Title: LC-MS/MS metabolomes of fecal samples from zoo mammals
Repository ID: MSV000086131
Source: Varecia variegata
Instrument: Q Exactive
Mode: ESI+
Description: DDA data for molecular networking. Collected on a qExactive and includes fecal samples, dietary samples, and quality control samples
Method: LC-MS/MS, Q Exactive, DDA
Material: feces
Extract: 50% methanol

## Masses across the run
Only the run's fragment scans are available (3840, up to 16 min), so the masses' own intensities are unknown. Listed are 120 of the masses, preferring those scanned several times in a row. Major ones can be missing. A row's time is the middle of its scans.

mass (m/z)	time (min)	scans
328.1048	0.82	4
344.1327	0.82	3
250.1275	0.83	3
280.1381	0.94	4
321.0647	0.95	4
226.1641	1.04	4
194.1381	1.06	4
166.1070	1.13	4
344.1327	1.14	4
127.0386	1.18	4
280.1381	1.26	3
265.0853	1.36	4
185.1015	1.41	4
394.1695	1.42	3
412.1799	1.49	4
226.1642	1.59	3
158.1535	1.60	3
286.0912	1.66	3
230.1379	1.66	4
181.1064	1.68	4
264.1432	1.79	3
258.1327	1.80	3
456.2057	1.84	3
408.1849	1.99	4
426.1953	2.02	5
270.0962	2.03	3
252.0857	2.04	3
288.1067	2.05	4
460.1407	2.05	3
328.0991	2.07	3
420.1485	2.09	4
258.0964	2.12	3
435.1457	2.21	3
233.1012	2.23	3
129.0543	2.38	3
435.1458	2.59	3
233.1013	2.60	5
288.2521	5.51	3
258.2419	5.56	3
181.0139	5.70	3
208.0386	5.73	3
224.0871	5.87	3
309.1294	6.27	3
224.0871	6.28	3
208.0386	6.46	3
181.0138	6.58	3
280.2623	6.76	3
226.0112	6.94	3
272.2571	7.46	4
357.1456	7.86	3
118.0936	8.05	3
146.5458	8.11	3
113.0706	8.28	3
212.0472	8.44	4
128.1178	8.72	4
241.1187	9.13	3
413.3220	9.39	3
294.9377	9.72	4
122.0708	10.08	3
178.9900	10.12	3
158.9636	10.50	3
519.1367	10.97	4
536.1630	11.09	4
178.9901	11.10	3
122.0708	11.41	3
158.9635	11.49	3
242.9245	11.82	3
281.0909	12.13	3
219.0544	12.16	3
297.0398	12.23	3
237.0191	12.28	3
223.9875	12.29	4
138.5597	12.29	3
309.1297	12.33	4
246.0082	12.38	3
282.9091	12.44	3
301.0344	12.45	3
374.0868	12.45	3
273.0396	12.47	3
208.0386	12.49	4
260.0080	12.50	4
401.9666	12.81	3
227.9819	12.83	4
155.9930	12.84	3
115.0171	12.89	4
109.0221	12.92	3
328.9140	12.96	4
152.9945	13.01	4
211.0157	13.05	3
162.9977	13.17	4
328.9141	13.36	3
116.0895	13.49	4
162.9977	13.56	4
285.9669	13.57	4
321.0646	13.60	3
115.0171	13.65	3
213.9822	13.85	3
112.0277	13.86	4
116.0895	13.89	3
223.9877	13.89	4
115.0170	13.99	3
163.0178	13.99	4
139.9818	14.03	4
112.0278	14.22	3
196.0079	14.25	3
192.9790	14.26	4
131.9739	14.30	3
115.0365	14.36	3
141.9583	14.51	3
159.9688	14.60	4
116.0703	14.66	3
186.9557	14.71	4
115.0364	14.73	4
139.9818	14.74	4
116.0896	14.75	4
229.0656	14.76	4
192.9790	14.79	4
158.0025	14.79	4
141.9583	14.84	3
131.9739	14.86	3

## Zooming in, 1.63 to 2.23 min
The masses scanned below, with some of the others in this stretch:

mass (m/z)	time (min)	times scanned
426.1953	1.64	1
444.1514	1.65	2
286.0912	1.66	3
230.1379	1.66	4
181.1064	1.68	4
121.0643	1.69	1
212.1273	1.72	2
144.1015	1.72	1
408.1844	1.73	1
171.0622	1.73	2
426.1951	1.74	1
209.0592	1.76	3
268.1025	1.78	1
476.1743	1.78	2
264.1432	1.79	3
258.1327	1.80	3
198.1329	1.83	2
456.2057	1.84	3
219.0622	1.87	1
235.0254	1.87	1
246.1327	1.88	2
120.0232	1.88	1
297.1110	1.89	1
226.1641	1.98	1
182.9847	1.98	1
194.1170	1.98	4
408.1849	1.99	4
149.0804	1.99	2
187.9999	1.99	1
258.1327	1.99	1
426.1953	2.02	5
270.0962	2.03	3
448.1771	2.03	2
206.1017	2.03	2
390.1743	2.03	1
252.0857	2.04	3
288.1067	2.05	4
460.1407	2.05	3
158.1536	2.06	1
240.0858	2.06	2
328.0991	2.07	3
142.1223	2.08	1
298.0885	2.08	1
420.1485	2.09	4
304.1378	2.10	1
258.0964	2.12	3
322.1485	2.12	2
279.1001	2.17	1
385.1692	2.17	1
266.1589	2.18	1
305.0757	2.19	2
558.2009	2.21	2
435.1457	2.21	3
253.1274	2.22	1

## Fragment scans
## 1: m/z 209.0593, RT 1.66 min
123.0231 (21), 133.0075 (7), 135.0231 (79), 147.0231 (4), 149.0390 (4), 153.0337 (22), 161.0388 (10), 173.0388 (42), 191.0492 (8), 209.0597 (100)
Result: The ion is best explained as C14H9O2+.

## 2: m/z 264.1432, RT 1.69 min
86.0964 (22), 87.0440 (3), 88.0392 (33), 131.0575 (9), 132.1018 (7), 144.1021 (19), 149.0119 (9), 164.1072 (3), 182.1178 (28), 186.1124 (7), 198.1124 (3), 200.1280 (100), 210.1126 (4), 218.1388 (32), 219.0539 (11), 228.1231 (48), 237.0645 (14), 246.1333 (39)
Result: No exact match. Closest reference: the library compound, CC(C)CC(NC(C=O)C(O)C(O)C(O)CO)C(=O)O ([M+H]+ 294.1547), shifted by -30.0106 (-CH2O). Formula C11H21NO6, [M+H]+. The formula is firmer than the structure.
Peaks: 246.1333 = C11H20NO5+ loss of H2O; 228.1231 = C11H18NO4+ loss of 2 H2O; 218.1388 = C10H20NO4+ loss of CH2O2; 210.1126 = C11H16NO3+ loss of 3 H2O; 200.1280 = C10H18NO3+ loss of CH2O2 + H2O; 198.1124 = C10H16NO3+; 186.1124 = C9H16NO3+ loss of C2H6O3; 182.1178 = C10H16NO2+; 164.1072 = C10H14NO+; 144.1021 = C7H14NO2+; 132.1018 = C6H14NO2+; 88.0392 = C3H6NO2+; 87.0440 = C4H7O2+; 86.0964 = C5H12N+

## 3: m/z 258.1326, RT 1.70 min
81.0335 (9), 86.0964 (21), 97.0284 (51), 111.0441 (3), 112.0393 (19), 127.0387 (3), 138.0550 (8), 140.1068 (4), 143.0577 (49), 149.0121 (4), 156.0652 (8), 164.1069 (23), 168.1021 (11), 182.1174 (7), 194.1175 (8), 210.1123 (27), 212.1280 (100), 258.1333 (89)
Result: Ion formula C12H20NO5+; adduct and structure open.
Peaks: 258.1333 = C12H20NO5+ precursor; 212.1280 = C11H18NO3+ loss of CH2O2; 210.1123 = C11H16NO3+ loss of CH4O2; 194.1175 = C11H16NO2+ loss of CH2O2 + H2O; 182.1174 = C10H16NO2+ loss of C2H4O3; 168.1021 = C9H14NO2+ loss of C3H6O3; 164.1069 = C10H14NO+ loss of C2H6O4; 156.0652 = C7H10NO3+; 138.0550 = C7H8NO2+; 112.0393 = C5H6NO2+; 97.0284 = C5H5O2+; 86.0964 = C5H12N+; 81.0335 = C5H5O+

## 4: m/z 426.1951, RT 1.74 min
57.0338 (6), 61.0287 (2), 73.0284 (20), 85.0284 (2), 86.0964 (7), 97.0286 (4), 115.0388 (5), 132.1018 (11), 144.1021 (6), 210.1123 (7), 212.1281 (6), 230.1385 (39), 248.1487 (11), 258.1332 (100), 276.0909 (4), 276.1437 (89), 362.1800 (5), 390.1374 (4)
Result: C17H32NO11+; most likely C17H31NO11 as [M+H]+. No structure assigned.
Peaks: 362.1800 = C16H28NO8+ loss of CH2O2 + H2O; 276.1437 = C12H22NO6+; 258.1332 = C12H20NO5+; 248.1487 = C11H22NO5+; 230.1385 = C11H20NO4+; 212.1281 = C11H18NO3+; 210.1123 = C11H16NO3+; 144.1021 = C7H14NO2+; 132.1018 = C6H14NO2+; 115.0388 = C5H7O3+; 86.0964 = C5H12N+; 73.0284 = C3H5O2+; 57.0338 = C3H5O+

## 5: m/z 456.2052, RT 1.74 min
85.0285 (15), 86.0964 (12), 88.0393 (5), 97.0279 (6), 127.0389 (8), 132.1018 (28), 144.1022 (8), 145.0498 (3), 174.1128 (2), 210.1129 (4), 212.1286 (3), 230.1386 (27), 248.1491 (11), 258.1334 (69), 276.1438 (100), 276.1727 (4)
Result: C18H34NO12+; most likely C18H33NO12 as [M+H]+. No structure assigned.
Possible structures for C18H33NO12 [M+H]+ (probability): 0.23 CC(C)CC(NCC1(O)OCC(O)C(OC2OC(CO)C(O)C(O)C2O)C1O)C(=O)O; 0.13 CC(C)CC(NCC1(O)OC(CO)C(OC2OC(CO)C(O)C(O)C2O)C1O)C(=O)O; 0.64 something else
Peaks: 276.1438 = C12H22NO6+; 258.1334 = C12H20NO5+; 248.1491 = C11H22NO5+; 230.1386 = C11H20NO4+; 210.1129 = C11H16NO3+; 144.1022 = C7H14NO2+; 132.1018 = C6H14NO2+; 127.0389 = C6H7O3+; 97.0279 = C5H5O2+; 88.0393 = C3H6NO2+; 86.0964 = C5H12N+; 85.0285 = C4H5O2+

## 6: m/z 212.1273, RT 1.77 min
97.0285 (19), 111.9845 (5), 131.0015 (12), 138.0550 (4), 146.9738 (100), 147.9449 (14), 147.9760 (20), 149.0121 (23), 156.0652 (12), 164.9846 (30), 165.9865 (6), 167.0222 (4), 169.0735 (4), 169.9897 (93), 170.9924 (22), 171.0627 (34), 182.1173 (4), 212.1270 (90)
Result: Ion formula C11H18NO3+; adduct and structure open. Another ion of the same compound would help confirm this. Much of the strong signal is not assigned to this ion.

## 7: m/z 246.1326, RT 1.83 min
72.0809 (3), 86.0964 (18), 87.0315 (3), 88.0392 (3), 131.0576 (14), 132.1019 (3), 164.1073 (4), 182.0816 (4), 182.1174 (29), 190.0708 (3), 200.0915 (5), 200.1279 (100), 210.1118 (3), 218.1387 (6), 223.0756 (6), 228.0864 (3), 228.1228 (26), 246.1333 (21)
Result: Ion formula C11H20NO5+; adduct and structure open. Class: Carboxylic acids and derivatives.
Peaks: 246.1333 = C11H20NO5+ precursor; 228.1228 = C11H18NO4+ loss of H2O; 218.1387 = C10H20NO4+ loss of CO; 200.1279 = C10H18NO3+ loss of CH2O2; 200.0915 = C9H14NO4+ loss of C2H6O; 182.1174 = C10H16NO2+ loss of CH2O2 + H2O; 86.0964 = C5H12N+

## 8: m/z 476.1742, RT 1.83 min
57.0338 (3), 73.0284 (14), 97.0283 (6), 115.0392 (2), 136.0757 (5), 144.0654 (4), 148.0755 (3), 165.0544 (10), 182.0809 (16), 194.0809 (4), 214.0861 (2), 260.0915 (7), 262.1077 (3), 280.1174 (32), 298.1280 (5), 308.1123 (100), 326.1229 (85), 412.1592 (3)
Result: Ion formula C20H30NO12+; adduct and structure open. Class: Carboxylic acids and derivatives.
Peaks: 326.1229 = C15H20NO7+; 308.1123 = C15H18NO6+; 298.1280 = C14H20NO6+; 280.1174 = C14H18NO5+; 260.0915 = C14H14NO4+; 182.0809 = C9H12NO3+; 165.0544 = C9H9O3+; 136.0757 = C8H10NO+; 97.0283 = C5H5O2+; 73.0284 = C3H5O2+

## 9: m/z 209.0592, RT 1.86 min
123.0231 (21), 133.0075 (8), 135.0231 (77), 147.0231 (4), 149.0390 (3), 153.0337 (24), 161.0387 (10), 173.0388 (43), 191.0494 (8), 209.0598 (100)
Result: Precursor ion composition C14H9O2+; no structure assigned.

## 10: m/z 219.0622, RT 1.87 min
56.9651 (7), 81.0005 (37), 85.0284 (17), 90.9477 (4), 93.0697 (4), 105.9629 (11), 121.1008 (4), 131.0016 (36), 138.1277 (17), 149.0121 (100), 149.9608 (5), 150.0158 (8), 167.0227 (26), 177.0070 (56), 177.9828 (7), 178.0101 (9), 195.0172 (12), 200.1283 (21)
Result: By mass alone: 85.0284 C4H5O2+.

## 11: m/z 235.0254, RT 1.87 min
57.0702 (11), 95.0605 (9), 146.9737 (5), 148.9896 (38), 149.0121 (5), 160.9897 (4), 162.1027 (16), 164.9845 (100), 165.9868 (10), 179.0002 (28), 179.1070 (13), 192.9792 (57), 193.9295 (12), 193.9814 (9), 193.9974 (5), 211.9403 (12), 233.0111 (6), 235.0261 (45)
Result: Likely iron adduct ion: FeC7H15O5+. This scan alone may not settle the call.

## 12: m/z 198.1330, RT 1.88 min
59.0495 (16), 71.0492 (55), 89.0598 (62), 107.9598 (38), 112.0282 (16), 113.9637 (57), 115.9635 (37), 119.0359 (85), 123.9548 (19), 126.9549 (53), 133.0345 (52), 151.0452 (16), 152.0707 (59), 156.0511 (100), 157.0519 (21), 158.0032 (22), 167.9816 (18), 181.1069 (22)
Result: Ion formula C7H20NO5+; adduct and structure open. Another ion of the same compound would help confirm this.

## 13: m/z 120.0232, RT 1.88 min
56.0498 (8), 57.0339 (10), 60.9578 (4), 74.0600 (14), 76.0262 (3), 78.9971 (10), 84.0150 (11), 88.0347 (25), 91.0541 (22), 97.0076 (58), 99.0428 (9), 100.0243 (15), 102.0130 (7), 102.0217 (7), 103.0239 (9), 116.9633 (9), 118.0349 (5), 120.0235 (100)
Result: Precursor loses H2O to 102.0130. By mass alone: 57.0339 C3H5O+, 56.0498 C3H6N+.

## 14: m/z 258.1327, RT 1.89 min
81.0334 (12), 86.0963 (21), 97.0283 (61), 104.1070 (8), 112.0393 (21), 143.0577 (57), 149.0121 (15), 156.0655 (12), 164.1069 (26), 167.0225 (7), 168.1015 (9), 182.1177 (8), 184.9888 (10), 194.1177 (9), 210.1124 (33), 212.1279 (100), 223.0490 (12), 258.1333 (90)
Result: Ion formula C12H20NO5+; adduct and structure open.
Peaks: 258.1333 = C12H20NO5+ precursor; 212.1279 = C11H18NO3+ loss of CH2O2; 210.1124 = C11H16NO3+ loss of CH4O2; 194.1177 = C11H16NO2+ loss of CH2O2 + H2O; 182.1177 = C10H16NO2+ loss of C2H4O3; 168.1015 = C9H14NO2+ loss of C3H6O3; 164.1069 = C10H14NO+ loss of C2H6O4; 156.0655 = C7H10NO3+; 112.0393 = C5H6NO2+; 104.1070 = C5H14NO+; 97.0283 = C5H5O2+; 86.0963 = C5H12N+; 81.0334 = C5H5O+

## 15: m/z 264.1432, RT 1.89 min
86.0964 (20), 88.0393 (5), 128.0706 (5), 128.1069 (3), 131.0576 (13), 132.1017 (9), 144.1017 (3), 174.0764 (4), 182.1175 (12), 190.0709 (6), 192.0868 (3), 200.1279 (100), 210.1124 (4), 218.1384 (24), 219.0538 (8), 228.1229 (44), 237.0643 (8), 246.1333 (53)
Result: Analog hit: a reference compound | CC(C)CC(NC(C=O)C(O)C(O)C(O)CO)C(=O)O | [M+H]+ | delta -30.0106 | -CH2O. Likely C11H21NO6, observed as [M+H]+. The link is tentative.
Peaks: 246.1333 = C11H20NO5+ loss of H2O; 228.1229 = C11H18NO4+ loss of 2 H2O; 218.1384 = C10H20NO4+ loss of CH2O2; 210.1124 = C11H16NO3+ loss of 3 H2O; 200.1279 = C10H18NO3+ loss of CH2O2 + H2O; 190.0709 = C7H12NO5+ loss of C4H10O; 182.1175 = C10H16NO2+; 174.0764 = C7H12NO4+ loss of C4H10O2; 144.1017 = C7H14NO2+; 132.1017 = C6H14NO2+; 128.1069 = C7H14NO+; 88.0393 = C3H6NO2+; 86.0964 = C5H12N+

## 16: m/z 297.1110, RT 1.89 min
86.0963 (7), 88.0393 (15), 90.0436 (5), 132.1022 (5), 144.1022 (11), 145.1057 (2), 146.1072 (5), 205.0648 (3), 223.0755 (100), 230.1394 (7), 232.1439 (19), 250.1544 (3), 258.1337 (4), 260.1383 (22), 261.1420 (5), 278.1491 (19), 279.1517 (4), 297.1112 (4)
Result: By mass alone: 144.1022 C7H14NO2+, 132.1022 C6H14NO2+, 88.0393 C3H6NO2+, 86.0963 C5H12N+.

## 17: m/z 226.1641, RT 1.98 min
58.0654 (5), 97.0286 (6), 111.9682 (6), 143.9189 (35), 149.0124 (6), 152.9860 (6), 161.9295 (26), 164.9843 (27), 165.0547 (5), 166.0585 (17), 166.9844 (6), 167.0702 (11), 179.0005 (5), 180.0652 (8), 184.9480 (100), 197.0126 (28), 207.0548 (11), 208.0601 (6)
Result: By mass alone: 58.0654 C3H8N+.

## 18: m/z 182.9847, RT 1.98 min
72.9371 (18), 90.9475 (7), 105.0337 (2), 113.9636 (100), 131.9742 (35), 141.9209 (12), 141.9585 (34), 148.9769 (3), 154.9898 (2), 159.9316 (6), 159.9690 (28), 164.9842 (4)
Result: Reads as inorganic or metal-containing ion.

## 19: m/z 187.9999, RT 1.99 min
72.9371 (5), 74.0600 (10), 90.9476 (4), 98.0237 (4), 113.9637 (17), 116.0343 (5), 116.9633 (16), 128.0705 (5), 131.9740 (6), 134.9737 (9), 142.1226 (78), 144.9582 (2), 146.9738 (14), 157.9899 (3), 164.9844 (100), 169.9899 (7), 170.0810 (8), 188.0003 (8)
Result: Reads as inorganic or metal-containing ion.

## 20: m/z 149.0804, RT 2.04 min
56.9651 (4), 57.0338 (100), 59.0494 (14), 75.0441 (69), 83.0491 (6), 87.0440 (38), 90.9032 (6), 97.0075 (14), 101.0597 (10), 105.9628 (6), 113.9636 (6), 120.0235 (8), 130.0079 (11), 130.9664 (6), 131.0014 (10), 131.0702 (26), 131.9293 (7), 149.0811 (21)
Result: Ion formula C6H13O4+; adduct and structure open.
Peaks: 149.0811 = C6H13O4+ precursor; 131.0702 = C6H11O3+ loss of H2O; 101.0597 = C5H9O2+ loss of CH4O2; 87.0440 = C4H7O2+ loss of C2H6O2; 83.0491 = C5H7O+; 75.0441 = C3H7O2+ loss of C3H6O2; 59.0494 = C3H7O+ loss of C3H6O3; 57.0338 = C3H5O+ loss of C3H8O3

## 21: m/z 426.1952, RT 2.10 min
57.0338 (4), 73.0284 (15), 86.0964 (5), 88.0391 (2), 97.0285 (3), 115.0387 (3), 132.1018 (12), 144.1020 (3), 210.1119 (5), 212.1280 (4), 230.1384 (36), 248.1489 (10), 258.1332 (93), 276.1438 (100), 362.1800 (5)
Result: Ion formula C17H32NO11+; adduct and structure open.
Peaks: 362.1800 = C16H28NO8+ loss of CH2O2 + H2O; 276.1438 = C12H22NO6+; 258.1332 = C12H20NO5+; 248.1489 = C11H22NO5+; 230.1384 = C11H20NO4+; 212.1280 = C11H18NO3+; 210.1119 = C11H16NO3+; 132.1018 = C6H14NO2+; 86.0964 = C5H12N+; 73.0284 = C3H5O2+

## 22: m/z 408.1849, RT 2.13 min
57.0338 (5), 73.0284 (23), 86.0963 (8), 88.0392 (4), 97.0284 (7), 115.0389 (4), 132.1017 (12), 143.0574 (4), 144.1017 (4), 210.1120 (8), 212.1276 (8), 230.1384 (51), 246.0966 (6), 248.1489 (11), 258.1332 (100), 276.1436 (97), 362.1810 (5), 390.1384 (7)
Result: Ion formula C17H30NO10+; adduct and structure open.
Peaks: 362.1810 = C16H28NO8+ loss of CH2O2; 276.1436 = C12H22NO6+; 258.1332 = C12H20NO5+; 248.1489 = C11H22NO5+; 246.0966 = C10H16NO6+; 230.1384 = C11H20NO4+; 212.1276 = C11H18NO3+; 210.1120 = C11H16NO3+; 132.1017 = C6H14NO2+; 97.0284 = C5H5O2+; 86.0963 = C5H12N+; 73.0284 = C3H5O2+; 57.0338 = C3H5O+

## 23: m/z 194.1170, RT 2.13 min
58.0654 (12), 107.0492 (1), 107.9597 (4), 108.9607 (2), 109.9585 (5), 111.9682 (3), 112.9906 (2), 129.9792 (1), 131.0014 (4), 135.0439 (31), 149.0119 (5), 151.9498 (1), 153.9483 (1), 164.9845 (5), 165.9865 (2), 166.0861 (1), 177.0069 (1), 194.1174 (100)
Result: C11H16NO2+; most likely C11H15NO2 as [M+H]+. No structure assigned. This scan alone may not settle the call.
Possible structures for C11H15NO2 [M+H]+ (probability): 0.07 1,3-Benzodioxolylbutanamine, CCC(N)Cc1ccc2c(c1)OCO2; 0.03 CNC(C)Cc1cccc(C(=O)O)c1 (in silico); 0.90 something else
Peaks: 194.1174 = C11H16NO2+ precursor; 135.0439 = C8H7O2+ loss of C3H9N; 58.0654 = C3H8N+

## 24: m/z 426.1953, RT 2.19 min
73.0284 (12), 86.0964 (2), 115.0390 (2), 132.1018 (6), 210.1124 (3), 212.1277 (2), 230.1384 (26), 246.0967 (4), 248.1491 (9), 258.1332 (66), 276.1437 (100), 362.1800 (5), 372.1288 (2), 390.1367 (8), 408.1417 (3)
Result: C17H32NO11+; most likely C17H31NO11 as [M+H]+. No structure assigned.
Peaks: 362.1800 = C16H28NO8+ loss of CH2O2 + H2O; 276.1437 = C12H22NO6+; 258.1332 = C12H20NO5+; 248.1491 = C11H22NO5+; 230.1384 = C11H20NO4+; 132.1018 = C6H14NO2+; 73.0284 = C3H5O2+

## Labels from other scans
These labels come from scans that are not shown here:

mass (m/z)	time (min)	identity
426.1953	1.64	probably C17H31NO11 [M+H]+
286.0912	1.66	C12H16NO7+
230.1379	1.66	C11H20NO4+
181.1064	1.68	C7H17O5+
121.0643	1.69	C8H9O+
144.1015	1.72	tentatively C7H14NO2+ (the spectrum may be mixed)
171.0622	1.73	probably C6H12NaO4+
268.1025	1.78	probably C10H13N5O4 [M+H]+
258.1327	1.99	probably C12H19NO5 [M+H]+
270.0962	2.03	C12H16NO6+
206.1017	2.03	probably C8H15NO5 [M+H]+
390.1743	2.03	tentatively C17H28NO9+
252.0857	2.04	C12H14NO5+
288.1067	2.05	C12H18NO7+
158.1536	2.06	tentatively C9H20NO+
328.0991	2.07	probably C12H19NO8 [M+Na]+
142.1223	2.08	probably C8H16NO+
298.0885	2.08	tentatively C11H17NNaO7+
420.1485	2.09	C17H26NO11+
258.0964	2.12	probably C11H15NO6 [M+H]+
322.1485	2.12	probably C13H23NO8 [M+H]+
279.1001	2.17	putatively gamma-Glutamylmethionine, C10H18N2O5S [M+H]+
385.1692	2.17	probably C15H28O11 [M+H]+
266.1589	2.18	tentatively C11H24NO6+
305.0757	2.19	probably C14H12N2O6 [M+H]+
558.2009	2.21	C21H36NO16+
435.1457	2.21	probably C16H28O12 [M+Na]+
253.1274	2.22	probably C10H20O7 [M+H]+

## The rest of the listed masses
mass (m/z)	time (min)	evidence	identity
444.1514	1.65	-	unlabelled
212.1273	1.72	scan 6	probably C11H18NO3+ (the spectrum may be mixed)
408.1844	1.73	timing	probably [M+H-H2O]+ of the molecule that gives 426.1951 (C17H31NO11)
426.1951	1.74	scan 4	probably C17H31NO11 [M+H]+
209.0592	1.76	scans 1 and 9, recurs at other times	C14H9O2+ (perhaps background, or a peak's tail)
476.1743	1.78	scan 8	C20H30NO12+
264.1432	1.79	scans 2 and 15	probably C11H21NO6 [M+H]+
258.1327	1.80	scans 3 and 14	C12H20NO5+
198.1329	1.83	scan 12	probably C7H20NO5+
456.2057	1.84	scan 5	probably C18H33NO12 [M+H]+
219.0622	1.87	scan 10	unlabelled
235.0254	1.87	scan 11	probably an iron adduct ion
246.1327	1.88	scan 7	C11H20NO5+
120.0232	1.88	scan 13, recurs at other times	unlabelled (perhaps background, or a peak's tail)
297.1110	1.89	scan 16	unlabelled
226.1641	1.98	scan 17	unlabelled
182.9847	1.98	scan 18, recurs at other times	probably an inorganic or metal-containing ion (perhaps background, or a peak's tail)
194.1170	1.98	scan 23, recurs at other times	probably C11H15NO2 [M+H]+ (perhaps background, or a peak's tail)
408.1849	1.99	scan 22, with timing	probably [M+H-H2O]+ of the molecule that gives 426.1953 (C17H31NO11)
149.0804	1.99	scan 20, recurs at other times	C6H13O4+ (perhaps background, or a peak's tail)
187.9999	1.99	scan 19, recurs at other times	probably an inorganic or metal-containing ion (perhaps background, or a peak's tail)
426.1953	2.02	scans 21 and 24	probably C17H31NO11 [M+H]+
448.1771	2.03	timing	probably [M+Na]+ of the molecule that gives 426.1953 (C17H31NO11)
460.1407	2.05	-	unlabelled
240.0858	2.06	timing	probably [M+H-H2O]+ of the molecule that gives 258.0964 (C11H15NO6)
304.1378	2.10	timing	probably [M+H-H2O]+ of the molecule that gives 322.1485 (C13H23NO8)

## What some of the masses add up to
- At 1.74 min, 2 masses probably come from one molecule, C17H31NO11: 426.1951 [M+H]+ and 408.1844 [M+H-H2O]+.
- At 2.02 min, 3 masses probably come from one molecule, C17H31NO11: 426.1953 [M+H]+, 448.1771 [M+Na]+ and 408.1849 [M+H-H2O]+.
- At 2.12 min, 2 masses probably come from one molecule, C11H15NO6: 258.0964 [M+H]+ and 240.0858 [M+H-H2O]+.
- At 2.12 min, 2 masses probably come from one molecule, C13H23NO8: 322.1485 [M+H]+ and 304.1378 [M+H-H2O]+.